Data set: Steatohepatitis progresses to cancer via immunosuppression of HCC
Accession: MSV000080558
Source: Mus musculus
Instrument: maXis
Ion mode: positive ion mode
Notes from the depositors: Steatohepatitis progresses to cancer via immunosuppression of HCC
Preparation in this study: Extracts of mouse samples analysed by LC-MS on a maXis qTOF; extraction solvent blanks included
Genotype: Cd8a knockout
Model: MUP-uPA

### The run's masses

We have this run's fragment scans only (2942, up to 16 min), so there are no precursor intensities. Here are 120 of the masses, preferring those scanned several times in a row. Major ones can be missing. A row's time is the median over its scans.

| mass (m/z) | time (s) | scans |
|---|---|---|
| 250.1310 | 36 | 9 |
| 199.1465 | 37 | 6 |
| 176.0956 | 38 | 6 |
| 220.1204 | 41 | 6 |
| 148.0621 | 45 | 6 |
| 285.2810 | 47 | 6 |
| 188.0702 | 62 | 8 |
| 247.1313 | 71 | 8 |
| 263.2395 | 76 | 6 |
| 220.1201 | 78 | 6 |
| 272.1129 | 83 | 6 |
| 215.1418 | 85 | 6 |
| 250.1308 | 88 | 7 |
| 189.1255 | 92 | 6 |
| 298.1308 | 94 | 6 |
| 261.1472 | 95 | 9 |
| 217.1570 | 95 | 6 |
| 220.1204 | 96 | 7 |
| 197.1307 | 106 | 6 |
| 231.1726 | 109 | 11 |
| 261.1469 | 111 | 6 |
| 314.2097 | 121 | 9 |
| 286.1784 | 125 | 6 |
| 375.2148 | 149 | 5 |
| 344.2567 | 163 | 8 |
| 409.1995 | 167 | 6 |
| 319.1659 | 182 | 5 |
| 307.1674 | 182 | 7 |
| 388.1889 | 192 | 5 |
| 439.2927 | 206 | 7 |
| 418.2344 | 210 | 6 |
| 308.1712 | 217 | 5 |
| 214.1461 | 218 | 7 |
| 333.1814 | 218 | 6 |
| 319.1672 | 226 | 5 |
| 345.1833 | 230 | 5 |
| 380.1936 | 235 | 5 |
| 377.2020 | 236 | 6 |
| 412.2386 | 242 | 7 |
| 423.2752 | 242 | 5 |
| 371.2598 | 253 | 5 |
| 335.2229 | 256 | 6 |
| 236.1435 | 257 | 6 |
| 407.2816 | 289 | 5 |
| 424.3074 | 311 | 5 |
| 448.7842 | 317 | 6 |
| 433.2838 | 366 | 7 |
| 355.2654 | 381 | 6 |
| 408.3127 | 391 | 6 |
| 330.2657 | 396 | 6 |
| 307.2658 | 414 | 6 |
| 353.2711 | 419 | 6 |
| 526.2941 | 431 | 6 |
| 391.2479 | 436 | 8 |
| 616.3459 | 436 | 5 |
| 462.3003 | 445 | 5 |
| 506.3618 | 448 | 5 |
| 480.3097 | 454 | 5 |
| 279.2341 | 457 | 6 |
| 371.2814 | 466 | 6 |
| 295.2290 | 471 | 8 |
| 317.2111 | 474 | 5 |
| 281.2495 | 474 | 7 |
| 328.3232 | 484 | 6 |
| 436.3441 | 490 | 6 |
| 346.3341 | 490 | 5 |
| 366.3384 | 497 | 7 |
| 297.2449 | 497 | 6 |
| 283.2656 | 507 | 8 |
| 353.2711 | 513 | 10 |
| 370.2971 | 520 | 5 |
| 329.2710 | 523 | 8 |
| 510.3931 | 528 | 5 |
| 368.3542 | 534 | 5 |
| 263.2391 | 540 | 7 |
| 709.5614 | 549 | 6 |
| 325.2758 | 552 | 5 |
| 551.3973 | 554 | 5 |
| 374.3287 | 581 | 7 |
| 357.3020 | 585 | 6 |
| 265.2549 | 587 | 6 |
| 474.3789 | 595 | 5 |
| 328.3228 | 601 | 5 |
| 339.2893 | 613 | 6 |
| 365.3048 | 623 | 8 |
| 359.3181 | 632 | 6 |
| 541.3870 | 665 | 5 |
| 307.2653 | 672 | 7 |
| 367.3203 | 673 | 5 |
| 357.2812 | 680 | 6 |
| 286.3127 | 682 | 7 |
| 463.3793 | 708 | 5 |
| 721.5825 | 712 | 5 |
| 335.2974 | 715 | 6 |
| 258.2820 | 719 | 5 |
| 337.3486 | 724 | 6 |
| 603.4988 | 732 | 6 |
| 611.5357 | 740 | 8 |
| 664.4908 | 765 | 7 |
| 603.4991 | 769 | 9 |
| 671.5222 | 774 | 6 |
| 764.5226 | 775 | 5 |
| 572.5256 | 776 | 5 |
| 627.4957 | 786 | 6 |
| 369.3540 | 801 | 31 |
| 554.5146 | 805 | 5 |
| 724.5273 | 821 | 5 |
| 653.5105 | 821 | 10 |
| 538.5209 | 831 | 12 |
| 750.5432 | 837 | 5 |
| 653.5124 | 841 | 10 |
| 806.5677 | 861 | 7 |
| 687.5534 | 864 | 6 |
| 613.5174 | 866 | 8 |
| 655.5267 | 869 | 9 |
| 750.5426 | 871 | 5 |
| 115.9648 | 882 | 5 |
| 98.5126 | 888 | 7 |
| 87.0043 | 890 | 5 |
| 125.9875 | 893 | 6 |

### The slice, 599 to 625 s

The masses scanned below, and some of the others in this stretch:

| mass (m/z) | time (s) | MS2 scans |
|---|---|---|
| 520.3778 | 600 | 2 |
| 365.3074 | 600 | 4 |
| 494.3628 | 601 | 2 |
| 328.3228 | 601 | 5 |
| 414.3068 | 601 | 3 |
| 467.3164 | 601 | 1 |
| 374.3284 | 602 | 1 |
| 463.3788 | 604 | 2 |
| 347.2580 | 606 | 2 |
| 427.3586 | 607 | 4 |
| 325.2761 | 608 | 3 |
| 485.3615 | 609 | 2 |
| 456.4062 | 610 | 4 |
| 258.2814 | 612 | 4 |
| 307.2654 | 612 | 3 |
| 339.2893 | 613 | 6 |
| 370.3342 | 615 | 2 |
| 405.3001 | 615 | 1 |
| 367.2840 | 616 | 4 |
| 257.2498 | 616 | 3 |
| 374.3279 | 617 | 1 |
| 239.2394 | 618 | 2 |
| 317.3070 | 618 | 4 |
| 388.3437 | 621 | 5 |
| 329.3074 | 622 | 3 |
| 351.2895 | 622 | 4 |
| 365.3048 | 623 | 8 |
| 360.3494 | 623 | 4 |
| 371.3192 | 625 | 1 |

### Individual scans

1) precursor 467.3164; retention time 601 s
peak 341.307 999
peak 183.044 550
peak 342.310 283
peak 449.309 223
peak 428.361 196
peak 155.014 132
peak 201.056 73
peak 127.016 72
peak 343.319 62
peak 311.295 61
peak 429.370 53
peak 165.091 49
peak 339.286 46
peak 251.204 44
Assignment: Likely formula C23H47O7P ([M+H]+, ion C23H48O7P+).
Annotated peaks: 127.016: C2H8O4P+; 165.091: C10H13O2+; 251.204: C16H27O2+; 311.295: C20H39O2+; 341.307: C21H41O3+; 343.319: C21H43O3+; 449.309: C23H46O6P+ (H2O lost)
Chance of each structure for C23H47O7P [M+H]+: 0.15 CCCCCCCCCCCCCCCCCC(=O)OCC(O)COP(=O)(O)OCC (in silico); 0.06 CCCCCCCCCCCCCCCCCC(=O)OCC(O)COP(=O)(OC)OC (in silico); 0.79 other

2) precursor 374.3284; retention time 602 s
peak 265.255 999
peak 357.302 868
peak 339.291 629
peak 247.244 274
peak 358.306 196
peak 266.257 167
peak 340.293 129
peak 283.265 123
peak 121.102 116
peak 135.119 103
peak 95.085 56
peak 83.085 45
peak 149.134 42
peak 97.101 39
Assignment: Lipid MG 18:1 (C21H40O4, [M+NH4]+); chains and positions are not fixed.
Annotated peaks: 83.085: C6H11+; 95.085: C7H11+; 121.102: C9H13+; 135.119: C10H15+; 149.134: C11H17+; 247.244: C18H31+; 265.255: C18H33O+; 283.265: C18H35O2+ (C3H9NO2 lost); 339.291: C21H39O3+ (H2O + NH3 lost); 357.302: C21H41O4+ (NH3 lost)

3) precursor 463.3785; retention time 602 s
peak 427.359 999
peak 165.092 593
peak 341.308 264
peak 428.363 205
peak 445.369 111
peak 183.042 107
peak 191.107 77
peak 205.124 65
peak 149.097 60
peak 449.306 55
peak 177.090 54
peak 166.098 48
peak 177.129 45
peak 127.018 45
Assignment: [M+H]+ of C29H50O4; a weak lead is Cc1c(C)c2c(c(C)c1O)CCC(C)(CCCC(C)CCCC(C)(O)CCCC(C)(C)O)O2 or something close to it. Class: Prenol lipids.
Annotated peaks: 149.097: C10H13O+; 165.092: C10H13O2+; 177.090: C11H13O2+; 177.129: C12H17O+; 191.107: C12H15O2+; 205.124: C13H17O2+; 341.308: C21H41O3+; 427.359: C29H47O2+ (2 H2O lost); 445.369: C29H49O3+ (H2O lost)
Chance of each structure for C29H50O4 [M+H]+: 0.37 Cc1c(C)c2c(c(C)c1O)CCC(C)(CCCC(C)CCCC(C)(O)CCCC(C)(C)O)O2; 0.10 CC1=C(C)C(=O)C(CCC(C)(O)CCCC(C)CCCC(C)CCCC(C)(C)O)=C(C)C1=O; 0.09 Cc1c(C)c2c(c(C)c1O)CCC(C)(CCCC(C)CC(O)CC(C)CCCC(C)(C)O)O2; 0.04 Cc1c(C)c2c(c(C)c1O)CC(O)C(C)(CCCC(C)CCCC(C)CCCC(C)CO)O2 (in silico); 0.40 other

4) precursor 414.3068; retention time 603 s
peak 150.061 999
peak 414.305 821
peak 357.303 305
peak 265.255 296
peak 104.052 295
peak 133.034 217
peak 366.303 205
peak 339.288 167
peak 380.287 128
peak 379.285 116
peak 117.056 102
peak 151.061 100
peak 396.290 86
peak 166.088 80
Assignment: Probably FA 18:1 amide of methionine, C23H43NO3S, as [M+H]+.
Annotated peaks: 117.056: C5H9O3+; 133.034: C5H9O2S+; 150.061: C5H12NO2S+; 166.088: C9H12NO2+; 265.255: C18H33O+; 339.288: C21H39O3+ (C2H5NS lost); 366.303: C22H40NO3+ (CH4S lost); 414.305: C23H44NO3S+ (precursor)

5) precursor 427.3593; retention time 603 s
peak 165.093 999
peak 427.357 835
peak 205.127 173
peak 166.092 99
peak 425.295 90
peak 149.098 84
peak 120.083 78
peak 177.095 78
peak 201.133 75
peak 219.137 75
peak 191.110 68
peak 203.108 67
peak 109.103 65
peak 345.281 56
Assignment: Appears at about the same time as scan 3, and together they fit one molecule, C29H50O4, as [M+H]+ there and [M+H-2H2O]+ here. The ion is then C29H47O2+.
Annotated peaks: 109.103: C8H13+; 149.098: C10H13O+; 165.093: C10H13O2+; 191.110: C12H15O2+; 203.108: C13H15O2+; 219.137: C14H19O2+; 345.281: C23H37O2+ (C6H10 lost); 427.357: C29H47O2+ (precursor)
Chance of each structure for C29H46O2 [M+H]+: 0.43 CC(C)=CCCC(C)=CCCC(C)CCCC1(C)CCc2c(C)c(O)c(C)c(C)c2O1; 0.05 C=CC(C(C)CCC=C(C)CCCC(C)C)C1(C)CCc2c(C)c(O)c(C)c(C)c2O1; 0.03 CC(C)=CCCC(C)=CCCC(C)=CCCC(C)CCc1c(C)c(O)c(C)c(C)c1O; 0.49 other

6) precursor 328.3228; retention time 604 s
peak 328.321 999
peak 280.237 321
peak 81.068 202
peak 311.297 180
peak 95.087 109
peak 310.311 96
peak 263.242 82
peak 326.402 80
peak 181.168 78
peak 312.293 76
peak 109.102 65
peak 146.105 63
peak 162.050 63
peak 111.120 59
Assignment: Best ion formula, uncertain: C20H42NO2+.

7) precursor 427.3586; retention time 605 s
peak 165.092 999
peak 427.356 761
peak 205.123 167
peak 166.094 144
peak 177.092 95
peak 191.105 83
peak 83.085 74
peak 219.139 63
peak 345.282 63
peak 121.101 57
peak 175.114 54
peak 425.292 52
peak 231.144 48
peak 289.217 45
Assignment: Appears at about the same time as scan 3, and together they fit one molecule, C29H50O4, as [M+H]+ there and [M+H-2H2O]+ here. So this ion is probably C29H47O2+.
Annotated peaks: 83.085: C6H11+; 121.101: C9H13+; 165.092: C10H13O2+; 175.114: C12H15O+; 177.092: C11H13O2+; 205.123: C13H17O2+; 219.139: C14H19O2+; 289.217: C19H29O2+; 345.282: C23H37O2+ (C6H10 lost); 427.356: C29H47O2+ (precursor)
Chance of each structure for C29H46O2 [M+H]+: 0.43 CC(C)=CCCC(C)=CCCC(C)CCCC1(C)CCc2c(C)c(O)c(C)c(C)c2O1; 0.05 C=CC(C(C)CCC=C(C)CCCC(C)C)C1(C)CCc2c(C)c(O)c(C)c(C)c2O1; 0.03 CC(C)=CCCC(C)=CCCC(C)=CCCC(C)CCc1c(C)c(O)c(C)c(C)c1O; 0.49 other

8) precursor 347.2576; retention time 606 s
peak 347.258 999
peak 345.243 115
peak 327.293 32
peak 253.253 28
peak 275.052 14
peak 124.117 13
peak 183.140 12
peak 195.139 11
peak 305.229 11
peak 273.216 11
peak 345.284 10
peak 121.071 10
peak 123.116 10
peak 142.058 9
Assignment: Best ion formula, uncertain: C20H36NaO3+. This scan alone may not settle the call.

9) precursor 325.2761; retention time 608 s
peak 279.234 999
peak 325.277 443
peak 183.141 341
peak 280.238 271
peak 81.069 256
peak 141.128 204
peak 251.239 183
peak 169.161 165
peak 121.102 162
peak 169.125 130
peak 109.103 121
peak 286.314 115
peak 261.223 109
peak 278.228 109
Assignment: A weak lead: FA 18:2;O ethyl ester, C20H36O3, [M+H]+.
Annotated peaks: 81.069: C6H9+; 109.103: C8H13+; 121.102: C9H13+; 141.128: C9H17O+; 169.125: C10H17O2+; 169.161: C11H21O+; 183.141: C11H19O2+; 251.239: C17H31O+ (C3H6O2 lost); 261.223: C18H29O+; 279.234: C18H31O2+ (C2H6O lost); 325.277: C20H37O3+ (precursor)

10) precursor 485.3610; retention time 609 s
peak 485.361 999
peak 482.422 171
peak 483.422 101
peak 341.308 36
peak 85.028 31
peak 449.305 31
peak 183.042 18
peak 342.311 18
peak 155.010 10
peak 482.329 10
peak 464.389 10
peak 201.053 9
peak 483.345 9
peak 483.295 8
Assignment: Best ion formula, uncertain: C29H50NaO4+. This ion alone may not settle the call.

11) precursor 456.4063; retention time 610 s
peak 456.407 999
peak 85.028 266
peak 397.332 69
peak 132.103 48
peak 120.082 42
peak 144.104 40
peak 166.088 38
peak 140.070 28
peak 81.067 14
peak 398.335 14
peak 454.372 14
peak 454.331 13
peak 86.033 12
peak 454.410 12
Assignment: Fragments are those of a acylcarnitine. Mass fits CAR 20:0, C27H53NO4, as [M+H]+.
Annotated peaks: 85.028: C4H5O2+; 120.082: C8H10N+; 132.103: C6H14NO2+; 140.070: C7H10NO2+; 144.104: C7H14NO2+; 166.088: C9H12NO2+; 397.332: C24H45O4+ (C3H9N lost); 456.407: C27H54NO4+ (precursor)

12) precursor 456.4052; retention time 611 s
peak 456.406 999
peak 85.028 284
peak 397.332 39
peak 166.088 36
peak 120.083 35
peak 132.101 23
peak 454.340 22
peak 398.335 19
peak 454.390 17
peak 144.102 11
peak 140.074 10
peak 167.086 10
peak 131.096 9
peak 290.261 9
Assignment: Fragments are those of a acylcarnitine. Mass fits CAR 20:0, C27H53NO4, as [M+H]+.
Annotated peaks: 85.028: C4H5O2+; 132.101: C6H14NO2+; 166.088: C9H12NO2+; 397.332: C24H45O4+ (C3H9N lost); 456.406: C27H54NO4+ (precursor)

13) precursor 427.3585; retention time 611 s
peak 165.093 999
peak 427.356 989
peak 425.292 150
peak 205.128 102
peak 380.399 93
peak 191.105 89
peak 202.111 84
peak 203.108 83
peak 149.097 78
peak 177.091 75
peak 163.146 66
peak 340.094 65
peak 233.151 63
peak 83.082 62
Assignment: Elutes with scan 3, and together they fit one molecule, C29H50O4, as [M+H]+ there and [M+H-2H2O]+ here. The ion is then C29H47O2+.
Annotated peaks: 149.097: C10H13O+; 165.093: C10H13O2+; 177.091: C11H13O2+; 203.108: C13H15O2+; 427.356: C29H47O2+ (precursor)
Chance of each structure for C29H46O2 [M+H]+: 0.38 CC(C)=CCCC(C)=CCCC(C)CCCC1(C)CCc2c(C)c(O)c(C)c(C)c2O1; 0.12 C=CC(C(C)CCC=C(C)CCCC(C)C)C1(C)CCc2c(C)c(O)c(C)c(C)c2O1; 0.09 Cc1c(C)c2c(c(C)c1O)CCC(C)(CCCC(C)CC=CC(C)C=CCC(C)C)O2; 0.41 other

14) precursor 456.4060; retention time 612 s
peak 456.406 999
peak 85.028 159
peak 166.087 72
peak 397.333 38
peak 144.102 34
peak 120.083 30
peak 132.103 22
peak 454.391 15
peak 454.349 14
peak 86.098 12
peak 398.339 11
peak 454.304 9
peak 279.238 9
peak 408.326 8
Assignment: [M+H]+ of CAR 20:0, C27H53NO4 (rule-based lipid annotation).
Annotated peaks: 85.028: C4H5O2+; 86.098: C5H12N+; 120.083: C8H10N+; 132.103: C6H14NO2+; 144.102: C7H14NO2+; 166.087: C9H12NO2+; 397.333: C24H45O4+ (C3H9N lost); 456.406: C27H54NO4+ (precursor)

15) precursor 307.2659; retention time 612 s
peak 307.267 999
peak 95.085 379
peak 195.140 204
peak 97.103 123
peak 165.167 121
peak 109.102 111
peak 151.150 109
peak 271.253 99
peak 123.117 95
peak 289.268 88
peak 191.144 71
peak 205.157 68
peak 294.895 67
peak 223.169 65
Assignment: Composition C20H35O2+; not identified further.
Annotated peaks: 95.085: C7H11+; 97.103: C7H13+; 109.102: C8H13+; 123.117: C9H15+; 151.150: C11H19+; 191.144: C13H19O+; 195.140: C12H19O2+; 223.169: C14H23O2+ (C6H12 lost); 307.267: C20H35O2+ (precursor)

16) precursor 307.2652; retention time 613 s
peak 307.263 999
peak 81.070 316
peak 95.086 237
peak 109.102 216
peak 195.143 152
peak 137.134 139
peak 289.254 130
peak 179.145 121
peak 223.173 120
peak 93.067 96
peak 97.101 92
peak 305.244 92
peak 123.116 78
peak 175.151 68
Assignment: Composition C20H35O2+; not identified further.
Annotated peaks: 81.070: C6H9+; 95.086: C7H11+; 97.101: C7H13+; 109.102: C8H13+; 123.116: C9H15+; 137.134: C10H17+; 175.151: C13H19+; 179.145: C12H19O+; 223.173: C14H23O2+ (C6H12 lost); 289.254: C20H33O+ (H2O lost); 307.263: C20H35O2+ (precursor)

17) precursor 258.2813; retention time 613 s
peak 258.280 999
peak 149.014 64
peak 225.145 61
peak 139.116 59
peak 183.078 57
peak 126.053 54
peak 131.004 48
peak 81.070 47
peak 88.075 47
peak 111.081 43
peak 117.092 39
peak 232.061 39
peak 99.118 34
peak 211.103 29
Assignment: Best ion formula, uncertain: C16H36NO+. This scan alone may not settle the call.

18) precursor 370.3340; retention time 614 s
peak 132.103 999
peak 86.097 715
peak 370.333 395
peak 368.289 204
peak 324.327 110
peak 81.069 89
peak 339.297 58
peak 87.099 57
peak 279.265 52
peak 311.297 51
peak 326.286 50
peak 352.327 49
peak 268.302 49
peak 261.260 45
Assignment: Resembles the [M+H]+ spectrum of FA 15:1 amide of leucine (m/z 354.3003); the precursor differs by +CH4. So [M+H]+ of C22H43NO3. The formula is firmer than the structure.
Annotated peaks: 81.069: C6H9+; 86.097: C5H12N+; 132.103: C6H14NO2+; 370.333: C22H44NO3+ (precursor)

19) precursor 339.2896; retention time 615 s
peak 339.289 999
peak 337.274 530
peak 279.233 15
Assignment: Best ion formula, uncertain: C21H39O3+. This scan alone may not settle the call.

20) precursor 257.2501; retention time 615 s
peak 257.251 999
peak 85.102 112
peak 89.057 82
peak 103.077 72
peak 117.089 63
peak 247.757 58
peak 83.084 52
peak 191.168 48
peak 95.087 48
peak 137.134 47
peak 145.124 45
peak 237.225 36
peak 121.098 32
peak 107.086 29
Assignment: Composition C16H33O2+; not identified further.

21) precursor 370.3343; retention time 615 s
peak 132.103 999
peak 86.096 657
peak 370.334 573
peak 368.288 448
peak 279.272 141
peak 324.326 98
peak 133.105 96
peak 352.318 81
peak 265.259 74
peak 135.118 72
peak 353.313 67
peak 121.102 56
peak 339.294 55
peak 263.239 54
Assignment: Likely formula C22H43NO3 ([M+H]+, ion C22H44NO3+). Class: Carboxylic acids and derivatives.
Annotated peaks: 86.096: C5H12N+; 121.102: C9H13+; 132.103: C6H14NO2+; 135.118: C10H15+; 279.272: C19H35O+ (C3H9NO2 lost); 324.326: C21H42NO+ (CH2O2 lost); 339.294: C21H39O3+ (CH5N lost); 370.334: C22H44NO3+ (precursor)
Chance of each structure for C22H43NO3 [M+H]+: 0.37 Leu-C16:0, CCCCCCCCCCCCCCCC(=O)NC(CC(C)C)C(=O)O; 0.15 N-Palmitoyl isoleucine, CCCCCCCCCCCCCCCC(=O)NC(C(=O)O)C(C)CC; 0.48 other

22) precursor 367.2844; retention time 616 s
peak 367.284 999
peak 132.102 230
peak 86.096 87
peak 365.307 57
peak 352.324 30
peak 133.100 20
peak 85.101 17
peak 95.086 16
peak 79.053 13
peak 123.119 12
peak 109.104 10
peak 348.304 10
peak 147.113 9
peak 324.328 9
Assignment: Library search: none. No confident formula. Low-mass fragments fit 86.096 C5H12N+, 85.101 C6H13+.

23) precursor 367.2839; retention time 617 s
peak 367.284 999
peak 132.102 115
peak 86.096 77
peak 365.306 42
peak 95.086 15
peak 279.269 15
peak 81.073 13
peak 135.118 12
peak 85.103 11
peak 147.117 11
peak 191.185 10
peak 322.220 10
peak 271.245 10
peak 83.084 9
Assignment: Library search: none. No confident formula. Low-mass fragments fit 86.096 C5H12N+, 85.103 C6H13+.

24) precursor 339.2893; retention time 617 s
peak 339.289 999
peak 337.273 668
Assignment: Best ion formula, uncertain: C21H39O3+. This scan alone may not settle the call.

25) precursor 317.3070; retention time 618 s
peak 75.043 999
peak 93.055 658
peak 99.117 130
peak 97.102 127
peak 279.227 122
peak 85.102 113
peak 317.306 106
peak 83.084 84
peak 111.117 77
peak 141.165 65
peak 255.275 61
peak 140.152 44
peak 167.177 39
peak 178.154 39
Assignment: Probably MG O-16:0, C19H40O3, as [M+H]+.
Annotated peaks: 75.043: C3H7O2+; 83.084: C6H11+; 85.102: C6H13+; 93.055: C3H9O3+; 97.102: C7H13+; 99.117: C7H15+; 111.117: C8H15+; 141.165: C10H21+; 317.306: C19H41O3+ (precursor)

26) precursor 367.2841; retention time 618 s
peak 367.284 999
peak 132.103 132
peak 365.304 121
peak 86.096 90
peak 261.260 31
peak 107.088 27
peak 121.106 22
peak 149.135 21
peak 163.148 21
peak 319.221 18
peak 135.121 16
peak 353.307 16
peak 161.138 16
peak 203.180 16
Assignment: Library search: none. No confident formula. Low-mass fragments fit 149.135 C11H17+, 107.088 C8H11+, 86.096 C5H12N+.

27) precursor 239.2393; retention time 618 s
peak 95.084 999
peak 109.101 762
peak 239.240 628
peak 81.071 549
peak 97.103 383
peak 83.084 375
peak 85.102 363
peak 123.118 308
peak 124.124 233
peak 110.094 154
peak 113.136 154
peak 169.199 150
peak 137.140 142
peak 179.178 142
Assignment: Composition C16H31O+; not identified further. Class: Fatty Acyls.
Annotated peaks: 81.071: C6H9+; 85.102: C6H13+; 95.084: C7H11+; 97.103: C7H13+; 109.101: C8H13+; 123.118: C9H15+; 239.240: C16H31O+ (precursor)

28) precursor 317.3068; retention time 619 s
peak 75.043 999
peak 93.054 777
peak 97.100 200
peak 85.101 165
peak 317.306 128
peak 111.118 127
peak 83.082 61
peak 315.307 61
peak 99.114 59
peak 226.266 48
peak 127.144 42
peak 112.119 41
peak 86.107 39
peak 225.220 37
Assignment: Lipid MG O-16:0 (C19H40O3, [M+H]+); chains and positions are not fixed.
Annotated peaks: 75.043: C3H7O2+; 85.101: C6H13+; 93.054: C3H9O3+; 97.100: C7H13+; 111.118: C8H15+; 317.306: C19H41O3+ (precursor)

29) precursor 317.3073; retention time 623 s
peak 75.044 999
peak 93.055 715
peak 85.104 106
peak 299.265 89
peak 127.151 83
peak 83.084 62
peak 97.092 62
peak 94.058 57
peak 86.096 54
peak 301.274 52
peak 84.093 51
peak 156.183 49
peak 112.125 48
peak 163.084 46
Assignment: Likely formula C19H40O3 ([M+H]+, ion C19H41O3+).
Annotated peaks: 75.044: C3H7O2+; 83.084: C6H11+; 85.104: C6H13+; 93.055: C3H9O3+; 301.274: C18H37O3+ (CH4 lost)

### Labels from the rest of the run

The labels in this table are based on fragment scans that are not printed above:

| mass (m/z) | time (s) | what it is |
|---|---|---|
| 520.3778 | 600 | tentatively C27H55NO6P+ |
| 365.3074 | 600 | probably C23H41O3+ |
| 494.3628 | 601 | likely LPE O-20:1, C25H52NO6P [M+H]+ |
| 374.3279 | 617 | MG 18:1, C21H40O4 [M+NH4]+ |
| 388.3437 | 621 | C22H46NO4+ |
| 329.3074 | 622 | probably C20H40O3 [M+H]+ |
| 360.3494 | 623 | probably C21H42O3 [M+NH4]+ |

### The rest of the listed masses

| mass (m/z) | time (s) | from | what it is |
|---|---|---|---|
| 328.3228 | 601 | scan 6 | tentatively C20H42NO2+ |
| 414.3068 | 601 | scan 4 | likely FA 18:1 amide of methionine, C23H43NO3S [M+H]+ |
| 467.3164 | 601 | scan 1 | probably C23H47O7P [M+H]+ |
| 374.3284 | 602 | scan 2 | MG 18:1, C21H40O4 [M+NH4]+ |
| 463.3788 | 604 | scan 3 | tentatively Cc1c(C)c2c(c(C)c1O)CCC(C)(CCCC(C)CCCC(C)(O)CCCC(C)(C)O)O2 or an isomer, C29H50O4 [M+H]+ |
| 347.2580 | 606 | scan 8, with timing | probably [M+Na]+ of the molecule that gives 325.2761 (tentatively FA 18:2;O ethyl ester) |
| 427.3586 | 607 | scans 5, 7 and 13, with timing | probably [M+H-2H2O]+ of the molecule that gives 463.3788 (C29H50O4) |
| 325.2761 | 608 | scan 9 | tentatively FA 18:2;O ethyl ester, C20H36O3 [M+H]+ |
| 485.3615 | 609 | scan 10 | tentatively C29H50NaO4+ |
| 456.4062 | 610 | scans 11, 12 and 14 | CAR 20:0, C27H53NO4 [M+H]+ |
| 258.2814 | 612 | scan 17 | tentatively C16H36NO+ |
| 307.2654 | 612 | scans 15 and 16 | C20H35O2+ |
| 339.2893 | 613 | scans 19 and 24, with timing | tentatively C21H39O3+, though it may just be [M+Na]+ of the molecule that gives 317.3070 (likely MG O-16:0) |
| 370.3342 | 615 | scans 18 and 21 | probably C22H43NO3 [M+H]+ |
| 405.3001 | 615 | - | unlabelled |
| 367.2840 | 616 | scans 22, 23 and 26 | unlabelled |
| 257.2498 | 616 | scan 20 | probably C16H33O2+ |
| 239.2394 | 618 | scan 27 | C16H31O+ |
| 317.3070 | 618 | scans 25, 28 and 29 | likely MG O-16:0, C19H40O3 [M+H]+ |
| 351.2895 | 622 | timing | probably [M+Na]+ of the molecule that gives 329.3074 (C20H40O3) |
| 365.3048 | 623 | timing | probably [M+Na]+ of the molecule that gives 360.3494 (C21H42O3) |
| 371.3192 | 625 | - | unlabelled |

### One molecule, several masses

- At 604 s, 2 masses probably come from one molecule, tentatively Cc1c(C)c2c(c(C)c1O)CCC(C)(CCCC(C)CCCC(C)(O)CCCC(C)(C)O)O2 or an isomer (C29H50O4): 463.3788 [M+H]+ and 427.3586 [M+H-2H2O]+.
- At 608 s, 2 masses probably come from one molecule, tentatively FA 18:2;O ethyl ester (C20H36O3): 325.2761 [M+H]+ and 347.2580 [M+Na]+.
- At 622 s, 2 masses probably come from one molecule, C20H40O3: 329.3074 [M+H]+ and 351.2895 [M+Na]+.
- At 623 s, 2 masses probably come from one molecule, C21H42O3: 360.3494 [M+NH4]+ and 365.3048 [M+Na]+.